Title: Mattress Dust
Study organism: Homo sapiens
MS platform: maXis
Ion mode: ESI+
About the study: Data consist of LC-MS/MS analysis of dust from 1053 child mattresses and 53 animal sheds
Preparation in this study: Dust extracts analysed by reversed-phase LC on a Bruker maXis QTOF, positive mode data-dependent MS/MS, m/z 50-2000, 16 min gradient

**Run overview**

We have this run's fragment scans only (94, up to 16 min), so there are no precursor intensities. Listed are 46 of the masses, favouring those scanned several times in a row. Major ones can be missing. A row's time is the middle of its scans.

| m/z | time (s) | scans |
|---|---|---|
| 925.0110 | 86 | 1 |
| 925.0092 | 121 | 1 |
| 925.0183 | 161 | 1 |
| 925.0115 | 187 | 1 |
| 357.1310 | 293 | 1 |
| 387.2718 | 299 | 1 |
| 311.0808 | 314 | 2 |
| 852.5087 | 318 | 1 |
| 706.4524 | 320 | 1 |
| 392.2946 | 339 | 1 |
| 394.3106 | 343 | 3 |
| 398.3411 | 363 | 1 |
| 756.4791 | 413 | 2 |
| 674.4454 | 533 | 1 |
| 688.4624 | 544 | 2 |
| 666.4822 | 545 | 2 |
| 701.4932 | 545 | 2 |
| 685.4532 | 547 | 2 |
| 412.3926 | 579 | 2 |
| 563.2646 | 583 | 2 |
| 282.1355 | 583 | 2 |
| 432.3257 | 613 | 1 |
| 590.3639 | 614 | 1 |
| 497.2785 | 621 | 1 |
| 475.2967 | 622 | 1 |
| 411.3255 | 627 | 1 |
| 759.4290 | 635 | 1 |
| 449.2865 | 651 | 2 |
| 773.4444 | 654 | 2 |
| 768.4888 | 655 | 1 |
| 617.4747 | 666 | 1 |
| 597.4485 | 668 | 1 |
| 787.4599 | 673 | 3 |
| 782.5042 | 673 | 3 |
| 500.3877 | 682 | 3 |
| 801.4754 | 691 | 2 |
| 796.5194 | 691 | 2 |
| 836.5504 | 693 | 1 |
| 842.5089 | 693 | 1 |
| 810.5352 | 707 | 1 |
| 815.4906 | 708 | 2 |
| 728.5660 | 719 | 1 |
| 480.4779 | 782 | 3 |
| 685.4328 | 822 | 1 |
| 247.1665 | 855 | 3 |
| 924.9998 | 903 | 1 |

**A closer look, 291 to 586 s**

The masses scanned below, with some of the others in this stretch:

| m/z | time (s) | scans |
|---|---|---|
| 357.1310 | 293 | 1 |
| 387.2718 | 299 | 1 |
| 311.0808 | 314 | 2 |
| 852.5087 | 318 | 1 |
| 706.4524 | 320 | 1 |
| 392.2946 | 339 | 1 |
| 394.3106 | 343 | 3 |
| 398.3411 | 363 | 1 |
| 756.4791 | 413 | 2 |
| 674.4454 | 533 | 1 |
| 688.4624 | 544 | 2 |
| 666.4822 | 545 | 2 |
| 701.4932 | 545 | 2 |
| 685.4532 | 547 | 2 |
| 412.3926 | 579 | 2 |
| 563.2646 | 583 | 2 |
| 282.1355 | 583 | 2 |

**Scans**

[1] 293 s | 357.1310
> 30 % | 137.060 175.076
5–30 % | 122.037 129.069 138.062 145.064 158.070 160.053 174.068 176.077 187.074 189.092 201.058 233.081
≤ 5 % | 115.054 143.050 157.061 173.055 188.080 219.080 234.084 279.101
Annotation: Tentatively Conidendrin, COc1cc(C2c3cc(O)c(OC)cc3CC3C(=O)OCC32)ccc1O (C20H20O6, [M+H]+). Estimated probability 0.65. Likely class: Lignan lactones.
Annotated peaks:
  115.054 C9H7+
  129.069 C10H9+
  137.060 C8H9O2+
  143.050 C10H7O+
  145.064 C10H9O+
  175.076 C11H11O2+
  187.074 C12H11O2+
  189.092 C12H13O2+
  219.080 C16H11O+
  233.081 C13H13O4+
  279.101 C18H15O3+
Chance of each structure:
  Conidendrin, COc1cc(C2c3cc(O)c(OC)cc3CC3C(=O)OCC32)ccc1O as [M+H]+, p=0.65
  Nortrachelogenin, COc1cc(CC2COC(=O)C2(O)Cc2ccc(O)c(OC)c2)ccc1O as [M+H-H2O]+, p=0.07
  none of these, p=0.28

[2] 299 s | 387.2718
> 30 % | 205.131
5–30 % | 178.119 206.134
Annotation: The ion is C20H36N4NaO2+. Estimated probability 0.98.
Annotated peaks:
  178.119 C9H17NNaO+

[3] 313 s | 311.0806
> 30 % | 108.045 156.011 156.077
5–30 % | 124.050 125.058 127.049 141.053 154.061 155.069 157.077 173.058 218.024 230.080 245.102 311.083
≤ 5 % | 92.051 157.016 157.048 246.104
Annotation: [M+H]+ of C12H14N4O4S: Sulfadimethoxine, COc1cc(NS(=O)(=O)c2ccc(N)cc2)nc(OC)n1, or an isomer much like it. Estimated probability 0.98.
Annotated peaks:
  108.045 C6H6NO+
  124.050 C5H6N3O+
  127.049 C5H7N2O2+
  154.061 C6H8N3O2+
  156.011 C6H6NO2S+
  156.077 C6H10N3O2+
  157.048 C7H9O4+
  218.024 C6H8N3O4S+
  245.102 C12H13N4O2+
  311.083 C12H15N4O4S+ precursor
Chance of each structure for C12H14N4O4S [M+H]+:
  Sulfadimethoxine, COc1cc(NS(=O)(=O)c2ccc(N)cc2)nc(OC)n1, p=0.43
  sulphamoprine, COc1cc(OC)nc(NS(=O)(=O)c2ccc(N)cc2)n1, p=0.09
  Sulfadoxine, COc1ncnc(NS(=O)(=O)c2ccc(N)cc2)c1OC, p=0.05
  none of these, p=0.43

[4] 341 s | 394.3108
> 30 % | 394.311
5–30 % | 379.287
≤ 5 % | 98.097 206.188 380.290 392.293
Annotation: C27H40NO+; most likely C27H39NO as [M+H]+. No structure assigned. Estimated probability 0.75.
Annotated peaks:
  98.097 C6H12N+
  206.188 C14H24N+
  394.311 C27H40NO+ precursor
Chance of each structure for C27H39NO [M+H]+:
  CN(C)c1ccc(C2=CCC3C4CCC5CC(O)CCC5(C)C4CCC23C)cc1, p=0.15
  none of these, p=0.85

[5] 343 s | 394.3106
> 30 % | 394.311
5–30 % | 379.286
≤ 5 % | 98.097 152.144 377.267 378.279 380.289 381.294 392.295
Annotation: Best ion formula, uncertain: C27H40NO+. Estimated probability 0.84.
Annotated peaks:
  98.097 C6H12N+
  152.144 C10H18N+
  394.311 C27H40NO+ precursor
Chance of each structure for C27H39NO [M+H]+:
  CC1CCC2C(C)C3C(CC4C5CCC6=CC(=O)C=CC6(C)C5CCC43C)N2C1 (in silico), p=0.16
  none of these, p=0.84

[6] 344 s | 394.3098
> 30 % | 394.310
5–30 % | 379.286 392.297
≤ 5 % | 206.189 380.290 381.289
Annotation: C27H40NO+; most likely C27H39NO as [M+H]+. No structure assigned. Estimated probability 0.75.
Annotated peaks:
  206.189 C14H24N+
  394.310 C27H40NO+ precursor
Chance of each structure for C27H39NO [M+H]+:
  CN(C)c1ccc(C2=CCC3C4CCC5CC(O)CCC5(C)C4CCC23C)cc1, p=0.15
  none of these, p=0.85

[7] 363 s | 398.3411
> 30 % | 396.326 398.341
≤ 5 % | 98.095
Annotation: The ion is C27H44NO+.

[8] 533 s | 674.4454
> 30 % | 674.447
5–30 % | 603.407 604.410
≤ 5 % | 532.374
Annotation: C34H61N5NaO7+; most likely C34H61N5O7 as [M+Na]+. No structure assigned. Estimated probability 0.73. Likely class: Peptidomimetics.
Chance of each structure for C34H61N5O7 [M+Na]+:
  emericellamide B, CCCCCCC(C)CC(C)C1OC(=O)C(C)NC(=O)C(C)NC(=O)C(CC(C)C)NC(=O)C(C(C)C)NC(=O)CNC(=O)C1C, p=0.42
  none of these, p=0.58

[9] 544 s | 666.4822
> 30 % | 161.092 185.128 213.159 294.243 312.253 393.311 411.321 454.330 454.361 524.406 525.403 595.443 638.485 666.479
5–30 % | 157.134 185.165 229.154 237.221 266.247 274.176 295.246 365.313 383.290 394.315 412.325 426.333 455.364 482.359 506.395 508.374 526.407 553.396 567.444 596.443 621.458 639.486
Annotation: C35H64N5O7+; most likely C35H63N5O7 as [M+H]+. No structure assigned. Estimated probability 0.97.
Annotated peaks:
  157.134 C8H17N2O+
  161.092 C6H13N2O3+
  185.128 C9H17N2O2+
  185.165 C10H21N2O+
  213.159 C11H21N2O2+
  229.154 C11H21N2O3+
  237.221 C16H29O+
  266.247 C17H32NO+
  274.176 C12H24N3O4+
  294.243 C18H32NO2+
  312.253 C18H34NO3+
  454.330 C24H44N3O5+
  567.444 C31H59N4O5+
  595.443 C32H59N4O6+
  621.458 C34H61N4O6+
  638.485 C34H64N5O6+
  666.479 C35H64N5O7+ precursor
Chance of each structure for C35H63N5O7 [M+H]+:
  CC(C)CCCCC(C)(C)CCCC1CC(=O)NCC(=O)NC(C(C)C)C(=O)NC(CC(C)C)C(=O)NC(C)C(=O)NC(C)C(=O)O1, p=0.15
  CCCCCCCC(C)CC(C)C1OC(=O)C(C)NC(=O)C(C)NC(=O)C(CC(C)C)NC(=O)C(C(C)C)NC(=O)CNC(=O)C1C (in silico), p=0.07
  none of these, p=0.78

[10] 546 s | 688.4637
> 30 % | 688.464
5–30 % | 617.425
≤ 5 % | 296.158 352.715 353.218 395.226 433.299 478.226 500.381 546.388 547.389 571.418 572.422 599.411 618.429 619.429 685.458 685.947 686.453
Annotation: Elutes with scan 9, and together they fit one molecule, C35H63N5O7, as [M+H]+ there and [M+Na]+ here. That would make the ion C35H63N5NaO7+.
Annotated peaks:
  478.226 C20H33N5NaO7+
  688.464 C35H63N5NaO7+ precursor
Chance of each structure for C35H63N5O7 [M+Na]+:
  CCCCCCCC(C)CC(C)C1OC(=O)C(C)NC(=O)C(C)NC(=O)C(CC(C)C)NC(=O)C(C(C)C)NC(=O)CNC(=O)C1C (in silico), p=0.14
  CC(C)CCCCC(C)(C)CCCC1CC(=O)NCC(=O)NC(C(C)C)C(=O)NC(CC(C)C)C(=O)NC(C)C(=O)NC(C)C(=O)O1, p=0.08
  none of these, p=0.78

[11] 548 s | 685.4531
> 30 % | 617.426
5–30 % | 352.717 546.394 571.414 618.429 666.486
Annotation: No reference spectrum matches. Ranked ion formulas (unconfirmed): C37H65O11+ 0.10.

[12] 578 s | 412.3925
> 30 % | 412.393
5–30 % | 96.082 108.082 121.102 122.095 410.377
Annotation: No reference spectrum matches. Ranked ion formulas (unconfirmed): C29H50N+ 0.85. If C29H50N+: assigned ions: 122.095 C8H12N+, 121.102 C9H13+, 108.082 C7H10N+, 96.082 C6H10N+.

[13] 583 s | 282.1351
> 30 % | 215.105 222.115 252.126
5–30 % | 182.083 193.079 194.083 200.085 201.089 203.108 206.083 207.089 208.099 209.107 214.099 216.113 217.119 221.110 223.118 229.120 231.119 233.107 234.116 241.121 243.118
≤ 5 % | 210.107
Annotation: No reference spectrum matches. No confident formula. Neutral losses: CH2O to 252.126, C2H4O2 to 222.115.

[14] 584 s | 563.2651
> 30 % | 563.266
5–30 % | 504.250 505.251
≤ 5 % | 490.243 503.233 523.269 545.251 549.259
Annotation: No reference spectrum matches. Ranked ion formulas (unconfirmed): C34H35N4O4+ 0.18. Neutral losses: H2O to 545.251.

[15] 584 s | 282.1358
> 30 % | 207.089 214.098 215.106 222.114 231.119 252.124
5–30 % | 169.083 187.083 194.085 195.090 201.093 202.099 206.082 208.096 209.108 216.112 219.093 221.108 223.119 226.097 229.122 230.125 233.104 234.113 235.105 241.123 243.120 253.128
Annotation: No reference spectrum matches. Ranked ion formulas (unconfirmed): C14H20NO5+ 0.12. Neutral losses: CH2O to 252.124, C2H4O2 to 222.114.

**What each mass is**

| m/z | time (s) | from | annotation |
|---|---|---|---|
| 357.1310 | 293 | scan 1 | tentatively Conidendrin, C20H20O6 [M+H]+ |
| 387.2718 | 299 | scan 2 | C20H36N4NaO2+ |
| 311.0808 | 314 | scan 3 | Sulfadimethoxine or an isomer, C12H14N4O4S [M+H]+, often an added standard |
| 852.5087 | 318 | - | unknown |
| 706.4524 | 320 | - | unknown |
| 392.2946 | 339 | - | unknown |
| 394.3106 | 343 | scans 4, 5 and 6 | probably C27H39NO [M+H]+ |
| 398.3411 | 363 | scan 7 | probably C27H44NO+ |
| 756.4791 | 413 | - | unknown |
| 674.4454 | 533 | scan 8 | probably C34H61N5O7 [M+Na]+ |
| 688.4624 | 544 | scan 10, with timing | probably [M+Na]+ of the molecule that gives 666.4822 (C35H63N5O7) |
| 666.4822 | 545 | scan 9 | probably C35H63N5O7 [M+H]+ |
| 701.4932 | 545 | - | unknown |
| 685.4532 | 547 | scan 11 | unknown |
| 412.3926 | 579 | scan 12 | unknown |
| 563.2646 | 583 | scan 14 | unknown |
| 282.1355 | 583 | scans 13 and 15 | unknown |

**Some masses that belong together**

- At 545 s, 2 masses probably come from one molecule, C35H63N5O7: 666.4822 [M+H]+ and 688.4624 [M+Na]+.